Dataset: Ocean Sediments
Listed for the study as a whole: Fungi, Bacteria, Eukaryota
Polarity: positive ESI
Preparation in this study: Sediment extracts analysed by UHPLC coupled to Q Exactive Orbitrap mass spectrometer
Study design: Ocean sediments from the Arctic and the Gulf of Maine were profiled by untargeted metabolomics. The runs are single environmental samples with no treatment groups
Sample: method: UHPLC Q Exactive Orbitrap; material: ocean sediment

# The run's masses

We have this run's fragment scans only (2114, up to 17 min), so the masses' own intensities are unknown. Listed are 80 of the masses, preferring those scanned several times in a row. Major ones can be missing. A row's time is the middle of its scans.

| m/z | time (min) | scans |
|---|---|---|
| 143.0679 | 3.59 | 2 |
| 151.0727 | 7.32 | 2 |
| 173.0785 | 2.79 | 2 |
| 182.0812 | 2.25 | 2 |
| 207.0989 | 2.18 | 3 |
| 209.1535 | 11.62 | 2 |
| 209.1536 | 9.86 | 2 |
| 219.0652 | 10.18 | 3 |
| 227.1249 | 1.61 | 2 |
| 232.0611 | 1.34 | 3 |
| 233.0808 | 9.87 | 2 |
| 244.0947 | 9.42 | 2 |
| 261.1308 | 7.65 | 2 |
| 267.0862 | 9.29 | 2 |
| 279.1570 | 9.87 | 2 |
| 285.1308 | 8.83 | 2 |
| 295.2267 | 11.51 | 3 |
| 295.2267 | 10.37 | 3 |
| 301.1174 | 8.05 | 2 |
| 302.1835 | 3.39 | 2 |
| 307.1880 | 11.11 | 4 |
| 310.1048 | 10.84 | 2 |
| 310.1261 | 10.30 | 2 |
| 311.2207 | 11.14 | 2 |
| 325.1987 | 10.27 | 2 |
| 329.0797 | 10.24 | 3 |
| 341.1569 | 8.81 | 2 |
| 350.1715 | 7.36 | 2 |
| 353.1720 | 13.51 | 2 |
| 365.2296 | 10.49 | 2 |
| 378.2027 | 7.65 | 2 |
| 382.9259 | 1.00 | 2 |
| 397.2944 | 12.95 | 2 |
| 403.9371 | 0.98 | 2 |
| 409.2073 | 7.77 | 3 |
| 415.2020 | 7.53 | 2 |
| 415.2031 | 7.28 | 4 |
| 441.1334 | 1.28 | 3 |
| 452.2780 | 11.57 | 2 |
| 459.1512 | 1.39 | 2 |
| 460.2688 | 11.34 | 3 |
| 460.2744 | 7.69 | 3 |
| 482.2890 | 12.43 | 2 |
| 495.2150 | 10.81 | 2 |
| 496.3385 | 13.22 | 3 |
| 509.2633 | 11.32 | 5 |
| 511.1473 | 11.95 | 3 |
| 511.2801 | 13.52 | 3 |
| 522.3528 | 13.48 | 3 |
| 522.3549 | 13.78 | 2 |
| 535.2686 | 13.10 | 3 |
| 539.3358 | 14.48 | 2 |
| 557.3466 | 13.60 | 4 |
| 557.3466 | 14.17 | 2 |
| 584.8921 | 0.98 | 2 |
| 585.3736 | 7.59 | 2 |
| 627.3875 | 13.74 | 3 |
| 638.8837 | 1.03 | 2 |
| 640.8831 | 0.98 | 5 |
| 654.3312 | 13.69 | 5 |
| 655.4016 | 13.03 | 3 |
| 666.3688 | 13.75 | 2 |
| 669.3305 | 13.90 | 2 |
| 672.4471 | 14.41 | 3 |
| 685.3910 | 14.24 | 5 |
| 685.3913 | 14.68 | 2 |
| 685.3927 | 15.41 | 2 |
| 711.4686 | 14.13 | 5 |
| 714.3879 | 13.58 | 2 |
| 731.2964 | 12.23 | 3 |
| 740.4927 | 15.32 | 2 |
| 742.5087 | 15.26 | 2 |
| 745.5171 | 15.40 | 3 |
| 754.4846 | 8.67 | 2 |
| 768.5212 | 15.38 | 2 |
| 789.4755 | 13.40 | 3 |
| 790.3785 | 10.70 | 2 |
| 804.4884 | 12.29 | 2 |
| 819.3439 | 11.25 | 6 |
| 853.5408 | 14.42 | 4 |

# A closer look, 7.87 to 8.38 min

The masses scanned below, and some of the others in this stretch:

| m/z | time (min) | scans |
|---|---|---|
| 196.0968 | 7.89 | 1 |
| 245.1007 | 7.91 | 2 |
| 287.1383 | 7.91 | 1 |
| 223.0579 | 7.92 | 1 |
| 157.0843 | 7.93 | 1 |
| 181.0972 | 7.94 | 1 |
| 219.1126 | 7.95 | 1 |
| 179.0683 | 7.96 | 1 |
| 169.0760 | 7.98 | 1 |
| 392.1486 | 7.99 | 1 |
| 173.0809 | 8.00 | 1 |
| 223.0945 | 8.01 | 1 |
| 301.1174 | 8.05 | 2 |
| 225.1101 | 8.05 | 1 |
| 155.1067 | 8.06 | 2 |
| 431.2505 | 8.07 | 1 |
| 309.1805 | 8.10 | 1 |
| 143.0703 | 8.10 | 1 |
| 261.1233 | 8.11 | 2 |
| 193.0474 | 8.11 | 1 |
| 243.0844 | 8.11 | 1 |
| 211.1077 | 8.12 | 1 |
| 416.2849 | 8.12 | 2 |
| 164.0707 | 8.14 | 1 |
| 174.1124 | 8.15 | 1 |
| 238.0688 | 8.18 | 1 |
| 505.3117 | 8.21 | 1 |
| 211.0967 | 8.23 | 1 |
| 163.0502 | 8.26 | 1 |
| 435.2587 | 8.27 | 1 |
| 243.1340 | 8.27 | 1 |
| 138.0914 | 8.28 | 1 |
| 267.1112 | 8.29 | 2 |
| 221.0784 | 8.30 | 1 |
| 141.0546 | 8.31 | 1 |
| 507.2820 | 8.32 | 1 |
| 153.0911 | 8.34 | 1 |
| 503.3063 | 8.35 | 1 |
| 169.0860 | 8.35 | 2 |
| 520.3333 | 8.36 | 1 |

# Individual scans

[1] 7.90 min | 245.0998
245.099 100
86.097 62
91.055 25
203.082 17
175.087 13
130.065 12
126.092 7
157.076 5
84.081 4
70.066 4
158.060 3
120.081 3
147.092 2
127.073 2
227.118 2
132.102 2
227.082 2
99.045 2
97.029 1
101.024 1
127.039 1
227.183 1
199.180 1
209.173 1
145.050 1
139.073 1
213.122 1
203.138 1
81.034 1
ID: Small ions: 126.092 C7H12NO+, 91.055 C7H7+, 86.097 C5H12N+, 84.081 C5H10N+, 70.066 C4H8N+. Often a marker: 91.055 (benzyl or tropylium), 86.097 (leucine or isoleucine immonium); isomers are possible. Formula: undetermined. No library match.

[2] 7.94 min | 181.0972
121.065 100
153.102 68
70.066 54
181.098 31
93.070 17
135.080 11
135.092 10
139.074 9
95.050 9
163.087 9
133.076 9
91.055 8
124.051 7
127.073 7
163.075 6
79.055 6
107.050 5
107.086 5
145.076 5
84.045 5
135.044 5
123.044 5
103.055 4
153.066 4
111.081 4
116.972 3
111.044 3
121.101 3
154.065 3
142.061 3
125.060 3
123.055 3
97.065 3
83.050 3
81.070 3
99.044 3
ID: The ion is C9H13N2O2+.
Peak formulas, by exact mass: 70.066: C4H8N+; 79.055: C6H7+; 84.045: C4H6NO+ loss of C5H7NO; 91.055: C7H7+ loss of C2H6N2O2; 93.070: C7H9+ loss of C2H4N2O2; 95.050: C6H7O+ loss of C3H6N2O; 103.055: C8H7+ loss of CH6N2O2; 107.050: C7H7O+ loss of C2H6N2O; 107.086: C8H11+ loss of CH2N2O2; 121.065: C8H9O+ loss of CH4N2O; 123.044: C7H7O2+ loss of C2H6N2; 133.076: C8H9N2+ loss of CH4O2; 135.044: C8H7O2+ loss of CH6N2; 135.092: C8H11N2+ loss of CH2O2; 145.076: C9H9N2+ loss of 2 H2O; 153.102: C8H13N2O+ loss of CO; 163.087: C9H11N2O+ loss of H2O; 181.098: precursor

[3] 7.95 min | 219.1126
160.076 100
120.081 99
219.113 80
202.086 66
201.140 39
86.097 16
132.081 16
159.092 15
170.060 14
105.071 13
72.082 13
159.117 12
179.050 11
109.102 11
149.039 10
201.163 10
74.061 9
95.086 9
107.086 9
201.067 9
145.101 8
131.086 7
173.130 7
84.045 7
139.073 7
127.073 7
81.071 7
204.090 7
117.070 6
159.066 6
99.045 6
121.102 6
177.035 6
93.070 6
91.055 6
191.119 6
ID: Ion C12H15N2O2+, likely [M+H]+ of C12H14N2O2; structure open.
Peak formulas, by exact mass: 72.082: C4H10N+; 74.061: C3H8NO+; 81.071: C6H9+; 84.045: C4H6NO+; 91.055: C7H7+; 93.070: C7H9+; 95.086: C7H11+; 99.045: C5H7O2+; 105.071: C8H9+; 107.086: C8H11+; 109.102: C8H13+; 117.070: C9H9+; 120.081: C8H10N+ loss of C4H5NO2; 121.102: C9H13+ loss of C3H2N2O2; 131.086: C10H11+ loss of C2H4N2O2; 132.081: C9H10N+ loss of C3H5NO2; 145.101: C11H13+ loss of CH2N2O2; 159.092: C10H11N2+ loss of C2H4O2; 160.076: C10H10NO+ loss of C2H5NO; 170.060: C11H8NO+; 191.119: C11H15N2O+ loss of CO; 202.086: C12H12NO2+ loss of NH3; 219.113: precursor

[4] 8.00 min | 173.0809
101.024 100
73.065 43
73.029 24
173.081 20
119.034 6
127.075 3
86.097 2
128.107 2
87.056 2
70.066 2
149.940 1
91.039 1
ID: The ion is C8H13O4+.
Peak formulas, by exact mass: 73.029: C3H5O2+; 73.065: C4H9O+; 101.024: C4H5O3+ loss of C4H8O; 119.034: C4H7O4+ loss of C4H6; 173.081: precursor

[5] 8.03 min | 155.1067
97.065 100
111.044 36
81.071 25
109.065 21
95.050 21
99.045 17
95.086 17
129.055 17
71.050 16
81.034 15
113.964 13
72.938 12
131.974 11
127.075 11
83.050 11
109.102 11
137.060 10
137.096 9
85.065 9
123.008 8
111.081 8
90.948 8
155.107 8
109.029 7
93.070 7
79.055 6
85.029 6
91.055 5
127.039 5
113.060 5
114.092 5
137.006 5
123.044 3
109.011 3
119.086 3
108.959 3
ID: Ion C9H15O2+, likely [M+H]+ of C9H14O2; structure open.
Peak formulas, by exact mass: 71.050: C4H7O+ loss of C5H8O; 79.055: C6H7+ loss of C3H8O2; 81.034: C5H5O+ loss of C4H10O; 81.071: C6H9+ loss of C3H6O2; 83.050: C5H7O+ loss of C4H8O; 85.029: C4H5O2+ loss of C5H10; 85.065: C5H9O+ loss of C4H6O; 91.055: C7H7+; 93.070: C7H9+ loss of C2H6O2; 95.050: C6H7O+ loss of C3H8O; 95.086: C7H11+ loss of C2H4O2; 97.065: C6H9O+ loss of C3H6O; 99.045: C5H7O2+ loss of C4H8; 109.065: C7H9O+ loss of C2H6O; 109.102: C8H13+ loss of CH2O2; 111.044: C6H7O2+ loss of C3H8; 111.081: C7H11O+ loss of C2H4O; 113.060: C6H9O2+ loss of C3H6; 137.096: C9H13O+ loss of H2O; 155.107: precursor

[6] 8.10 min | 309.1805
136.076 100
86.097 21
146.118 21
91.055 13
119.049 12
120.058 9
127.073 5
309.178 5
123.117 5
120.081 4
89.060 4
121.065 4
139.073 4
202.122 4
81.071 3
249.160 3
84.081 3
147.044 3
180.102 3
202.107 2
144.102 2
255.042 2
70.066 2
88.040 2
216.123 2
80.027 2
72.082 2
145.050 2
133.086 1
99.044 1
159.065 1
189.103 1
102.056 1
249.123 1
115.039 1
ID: Level 3: related to the [M+H]+ ion of H-Tyr-Leu-OH, CC(C)CC(NC(=O)C(N)Cc1ccc(O)cc1)C(=O)O, with +CH2 (+14.0157 Da). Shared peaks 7, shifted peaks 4. That gives C16H24N2O4 ([M+H]+). The link is tentative.
Peak formulas, by exact mass: 70.066: C4H8N+; 72.082: C4H10N+; 84.081: C5H10N+; 86.097: C5H12N+; 91.055: C7H7+; 119.049: C8H7O+; 120.081: C8H10N+; 121.065: C8H9O+; 136.076: C8H10NO+; 144.102: C7H14NO2+; 146.118: C7H16NO2+; 180.102: C10H14NO2+; 249.160: C14H21N2O2+ loss of C2H4O2

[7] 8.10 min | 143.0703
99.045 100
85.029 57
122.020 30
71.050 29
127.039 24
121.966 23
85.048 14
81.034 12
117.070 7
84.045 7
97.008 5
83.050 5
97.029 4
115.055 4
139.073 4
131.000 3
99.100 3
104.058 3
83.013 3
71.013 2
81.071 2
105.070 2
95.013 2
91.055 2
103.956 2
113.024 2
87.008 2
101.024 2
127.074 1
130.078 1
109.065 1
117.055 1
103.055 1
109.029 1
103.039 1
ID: The ion is C7H11O3+.
Peak formulas, by exact mass: 71.050: C4H7O+ loss of C3H4O2; 81.034: C5H5O+ loss of C2H6O2; 83.050: C5H7O+ loss of C2H4O2; 85.029: C4H5O2+ loss of C3H6O; 99.045: C5H7O2+ loss of C2H4O; 127.039: C6H7O3+ loss of CH4

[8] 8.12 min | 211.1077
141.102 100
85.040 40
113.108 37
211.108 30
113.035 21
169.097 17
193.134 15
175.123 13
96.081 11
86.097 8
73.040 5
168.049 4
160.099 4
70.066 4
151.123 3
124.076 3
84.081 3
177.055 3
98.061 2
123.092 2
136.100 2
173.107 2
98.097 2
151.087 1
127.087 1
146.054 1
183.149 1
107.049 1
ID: The ion is C10H15N2O3+. Class: Carboxylic acids and derivatives.
Chance of each structure for C10H14N2O3 [M+H]+: 0.15 1-acetyl-3-(2-methylpropylidene)piperazine-2,5-dione, CC(=O)N1CC(=O)NC(=CC(C)C)C1=O; 0.85 none of these
Peak formulas, by exact mass: 73.040: C2H5N2O+; 85.040: C3H5N2O+; 86.097: C5H12N+; 96.081: C6H10N+; 113.035: C4H5N2O2+ loss of C6H10O; 113.108: C6H13N2+ loss of C4H2O3; 141.102: C7H13N2O+ loss of C3H2O2; 169.097: C8H13N2O2+ loss of C2H2O; 211.108: precursor

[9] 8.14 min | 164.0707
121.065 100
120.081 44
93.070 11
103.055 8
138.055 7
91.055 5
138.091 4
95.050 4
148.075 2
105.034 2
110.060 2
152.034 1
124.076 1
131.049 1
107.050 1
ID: The ion is C9H10NO2+.
Peak formulas, by exact mass: 91.055: C7H7+ loss of C2H3NO2; 93.070: C7H9+ loss of C2HNO2; 103.055: C8H7+ loss of CH3NO2; 120.081: C8H10N+ loss of CO2; 121.065: C8H9O+ loss of HNCO; 138.055: C7H8NO2+ loss of C2H2

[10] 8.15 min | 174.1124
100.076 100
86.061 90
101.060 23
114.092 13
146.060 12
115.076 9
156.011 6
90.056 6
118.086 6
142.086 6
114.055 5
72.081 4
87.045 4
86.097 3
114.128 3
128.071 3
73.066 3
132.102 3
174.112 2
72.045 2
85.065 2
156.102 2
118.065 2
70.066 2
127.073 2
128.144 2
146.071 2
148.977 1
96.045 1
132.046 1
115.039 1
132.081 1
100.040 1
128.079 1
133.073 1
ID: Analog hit: 3-hydroxypentanoyl 5-aminovaleric acid | CCC(O)CC(=O)NCCCCC(=O)O | [M+H]+ | delta -44.0262 | -C2H4O. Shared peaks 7, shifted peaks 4. So [M+H]+ of C8H15NO3. Treat the relationship as a lead only.
Peak formulas, by exact mass: 70.066: C4H8N+; 73.066: C4H9O+; 86.061: C4H8NO+ loss of C4H8O2; 87.045: C4H7O2+ loss of C4H9NO; 100.040: C4H6NO2+ loss of C4H10O; 100.076: C5H10NO+ loss of C3H6O2; 101.060: C5H9O2+ loss of C3H7NO; 114.055: C5H8NO2+ loss of C3H8O; 114.092: C6H12NO+ loss of C2H4O2; 115.076: C6H11O2+ loss of C2H5NO; 118.086: C5H12NO2+ loss of C3H4O; 132.102: C6H14NO2+ loss of C2H2O; 142.086: C7H12NO2+ loss of CH4O; 156.102: C8H14NO2+ loss of H2O; 174.112: precursor

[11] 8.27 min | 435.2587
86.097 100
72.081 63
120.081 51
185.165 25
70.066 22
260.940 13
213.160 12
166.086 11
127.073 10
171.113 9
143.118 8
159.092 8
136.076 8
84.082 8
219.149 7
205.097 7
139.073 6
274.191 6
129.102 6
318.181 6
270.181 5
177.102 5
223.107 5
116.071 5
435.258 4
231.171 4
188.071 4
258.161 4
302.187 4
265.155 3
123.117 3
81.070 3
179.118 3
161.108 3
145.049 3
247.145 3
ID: Ion C22H35N4O5+, likely [M+H]+ of C22H34N4O5; structure open. Class: Polypeptides.
Peak formulas, by exact mass: 70.066: C4H8N+; 72.081: C4H10N+; 84.082: C5H10N+; 86.097: C5H12N+; 116.071: C5H10NO2+; 120.081: C8H10N+; 129.102: C6H13N2O+; 136.076: C8H10NO+; 143.118: C7H15N2O+; 159.092: C10H11N2+; 166.086: C9H12NO2+; 171.113: C8H15N2O2+; 177.102: C10H13N2O+; 185.165: C10H21N2O+; 188.071: C11H10NO2+; 205.097: C11H13N2O2+; 213.160: C11H21N2O2+; 219.149: C13H19N2O+; 223.107: C11H15N2O3+; 231.171: C11H23N2O3+; 270.181: C13H24N3O3+; 274.191: C16H24N3O+; 318.181: C17H24N3O3+; 435.258: precursor

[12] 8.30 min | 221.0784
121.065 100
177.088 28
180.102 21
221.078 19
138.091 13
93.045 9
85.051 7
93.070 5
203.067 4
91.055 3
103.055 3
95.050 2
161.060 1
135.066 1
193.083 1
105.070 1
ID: The ion is C10H14NaO4+. This ion alone may not settle the call.
Peak formulas, by exact mass: 93.070: C7H9+; 121.065: C8H9O+; 177.088: C9H14NaO2+ loss of CO2; 221.078: precursor

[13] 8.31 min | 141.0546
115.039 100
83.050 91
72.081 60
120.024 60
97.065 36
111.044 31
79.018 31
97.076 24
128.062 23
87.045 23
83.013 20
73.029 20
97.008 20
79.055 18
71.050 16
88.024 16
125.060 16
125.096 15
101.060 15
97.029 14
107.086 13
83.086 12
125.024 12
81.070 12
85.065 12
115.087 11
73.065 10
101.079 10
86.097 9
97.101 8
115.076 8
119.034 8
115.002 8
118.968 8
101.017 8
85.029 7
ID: The ion is C7H9O3+.
Peak formulas, by exact mass: 71.050: C4H7O+ loss of C3H2O2; 73.029: C3H5O2+ loss of C4H4O; 79.018: C5H3O+ loss of C2H6O2; 79.055: C6H7+ loss of CH2O3; 83.013: C4H3O2+ loss of C3H6O; 83.050: C5H7O+ loss of C2H2O2; 85.029: C4H5O2+ loss of C3H4O; 85.065: C5H9O+ loss of C2O2; 87.045: C4H7O2+ loss of C3H2O; 97.029: C5H5O2+ loss of C2H4O; 97.065: C6H9O+ loss of CO2; 111.044: C6H7O2+ loss of CH2O; 115.039: C5H7O3+ loss of C2H2; 125.024: C6H5O3+ loss of CH4

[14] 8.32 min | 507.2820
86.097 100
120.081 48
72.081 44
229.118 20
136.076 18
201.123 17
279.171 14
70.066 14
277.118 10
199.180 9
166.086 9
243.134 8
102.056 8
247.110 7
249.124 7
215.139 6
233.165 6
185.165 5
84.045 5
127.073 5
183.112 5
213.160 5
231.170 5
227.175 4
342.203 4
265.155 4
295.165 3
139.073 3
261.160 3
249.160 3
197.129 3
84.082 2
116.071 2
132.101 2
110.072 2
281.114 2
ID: Ion C25H39N4O7+, likely [M+H]+ of C25H38N4O7; structure open. Class: Polypeptides.
Peak formulas, by exact mass: 70.066: C4H8N+; 72.081: C4H10N+; 84.045: C4H6NO+; 86.097: C5H12N+; 102.056: C4H8NO2+; 120.081: C8H10N+; 136.076: C8H10NO+; 166.086: C9H12NO2+; 185.165: C10H21N2O+; 199.180: C11H23N2O+; 201.123: C9H17N2O3+; 213.160: C11H21N2O2+; 215.139: C10H19N2O3+; 227.175: C12H23N2O2+; 229.118: C10H17N2O4+; 231.170: C11H23N2O3+; 233.165: C14H21N2O+; 243.134: C11H19N2O4+; 249.124: C13H17N2O3+; 277.118: C14H17N2O4+; 279.171: C15H23N2O3+

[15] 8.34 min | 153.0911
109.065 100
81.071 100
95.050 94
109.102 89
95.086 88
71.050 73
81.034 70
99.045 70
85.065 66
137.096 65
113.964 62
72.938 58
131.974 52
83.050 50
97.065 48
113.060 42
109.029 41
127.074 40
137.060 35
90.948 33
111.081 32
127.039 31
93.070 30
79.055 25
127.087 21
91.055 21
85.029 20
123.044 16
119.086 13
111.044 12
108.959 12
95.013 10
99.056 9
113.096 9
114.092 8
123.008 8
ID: The ion is C9H13O2+.
Chance of each structure: 0.05 Cc1ccc(C(C)CC=O)o1 as [M+H]+; 0.04 4-methoxy-2-propyl-2,3-dihydropyran-6-one, CCCC1CC(OC)=CC(=O)O1 as [M+H-H2O]+; 0.04 4-hydroxybut-2-enyl 2-methylbut-2-enoate, CC=C(C)C(=O)OCC=CCO as [M+H-H2O]+; 0.87 none of these
Peak formulas, by exact mass: 71.050: C4H7O+ loss of C5H6O; 79.055: C6H7+ loss of C3H6O2; 81.034: C5H5O+ loss of C4H8O; 81.071: C6H9+ loss of C3H4O2; 83.050: C5H7O+ loss of C4H6O; 85.029: C4H5O2+ loss of C5H8; 85.065: C5H9O+ loss of C4H4O; 91.055: C7H7+ loss of C2H6O2; 93.070: C7H9+ loss of C2H4O2; 95.013: C5H3O2+ loss of C4H10; 95.050: C6H7O+ loss of C3H6O; 95.086: C7H11+ loss of C2H2O2; 97.065: C6H9O+ loss of C3H4O; 99.045: C5H7O2+ loss of C4H6; 109.029: C6H5O2+ loss of C3H8; 109.065: C7H9O+ loss of C2H4O; 109.102: C8H13+ loss of CO2; 111.044: C6H7O2+ loss of C3H6; 111.081: C7H11O+ loss of C2H2O; 113.060: C6H9O2+ loss of C3H4; 123.044: C7H7O2+ loss of C2H6; 137.060: C8H9O2+ loss of CH4

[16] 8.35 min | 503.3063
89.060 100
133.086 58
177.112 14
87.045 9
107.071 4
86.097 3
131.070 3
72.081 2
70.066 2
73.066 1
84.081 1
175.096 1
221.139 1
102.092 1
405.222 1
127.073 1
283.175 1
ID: undecaethylene glycol, C22H46O12, [M+H]+, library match (level 2). SMILES C(COCCOCCOCCOCCO)OCCOCCOCCOCCOCCOCCO. Belongs to Organooxygen compounds.
Peak formulas, by exact mass: 87.045: C4H7O2+; 89.060: C4H9O2+; 107.071: C4H11O3+; 131.070: C6H11O3+; 133.086: C6H13O3+; 175.096: C8H15O4+; 177.112: C8H17O4+; 221.139: C10H21O5+; 283.175: C12H27O7+

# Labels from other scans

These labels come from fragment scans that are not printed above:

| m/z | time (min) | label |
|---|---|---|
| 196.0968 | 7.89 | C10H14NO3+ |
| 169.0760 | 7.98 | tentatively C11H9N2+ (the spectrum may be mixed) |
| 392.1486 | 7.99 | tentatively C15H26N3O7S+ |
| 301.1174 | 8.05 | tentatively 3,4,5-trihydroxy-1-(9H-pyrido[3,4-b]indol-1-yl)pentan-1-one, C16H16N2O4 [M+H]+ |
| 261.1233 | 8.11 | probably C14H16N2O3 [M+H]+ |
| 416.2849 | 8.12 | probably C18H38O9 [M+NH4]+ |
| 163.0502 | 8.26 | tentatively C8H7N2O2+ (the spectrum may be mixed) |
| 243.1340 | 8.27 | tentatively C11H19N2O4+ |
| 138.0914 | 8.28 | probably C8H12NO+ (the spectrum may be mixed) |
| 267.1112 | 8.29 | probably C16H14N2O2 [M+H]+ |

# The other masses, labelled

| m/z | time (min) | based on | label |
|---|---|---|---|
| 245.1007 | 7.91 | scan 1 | not assigned |
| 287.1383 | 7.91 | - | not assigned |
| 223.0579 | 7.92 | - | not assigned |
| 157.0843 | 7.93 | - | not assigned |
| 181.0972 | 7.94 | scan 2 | C9H13N2O2+ |
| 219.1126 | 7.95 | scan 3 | probably C12H14N2O2 [M+H]+ |
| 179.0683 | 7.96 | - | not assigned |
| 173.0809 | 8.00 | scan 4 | C8H13O4+ |
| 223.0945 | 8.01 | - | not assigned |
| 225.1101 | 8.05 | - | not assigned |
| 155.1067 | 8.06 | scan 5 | probably C9H14O2 [M+H]+ |
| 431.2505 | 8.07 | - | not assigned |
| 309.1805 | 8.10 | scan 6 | probably C16H24N2O4 [M+H]+ |
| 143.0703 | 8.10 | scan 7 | C7H11O3+ |
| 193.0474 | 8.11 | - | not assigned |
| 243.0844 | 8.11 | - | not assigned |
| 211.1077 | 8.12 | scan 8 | C10H15N2O3+ |
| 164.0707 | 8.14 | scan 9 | C9H10NO2+ |
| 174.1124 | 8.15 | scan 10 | probably C8H15NO3 [M+H]+ |
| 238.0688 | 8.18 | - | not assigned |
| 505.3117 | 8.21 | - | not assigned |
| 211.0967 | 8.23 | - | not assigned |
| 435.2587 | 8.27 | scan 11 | probably C22H34N4O5 [M+H]+ |
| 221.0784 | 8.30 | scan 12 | probably C10H14NaO4+ |
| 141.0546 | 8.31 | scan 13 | C7H9O3+ |
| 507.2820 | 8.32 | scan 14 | probably C25H38N4O7 [M+H]+ |
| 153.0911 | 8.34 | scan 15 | C9H13O2+ |
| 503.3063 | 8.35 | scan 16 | putatively undecaethylene glycol, C22H46O12 [M+H]+, usually a lab contaminant |
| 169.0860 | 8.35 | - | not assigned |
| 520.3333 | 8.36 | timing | probably [M+NH4]+ of the molecule that gives 503.3063 (putatively undecaethylene glycol), usually a lab contaminant |

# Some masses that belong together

- At 8.35 min, 2 masses probably come from one molecule, putatively undecaethylene glycol (C22H46O12), usually a lab contaminant: 503.3063 [M+H]+ and 520.3333 [M+NH4]+.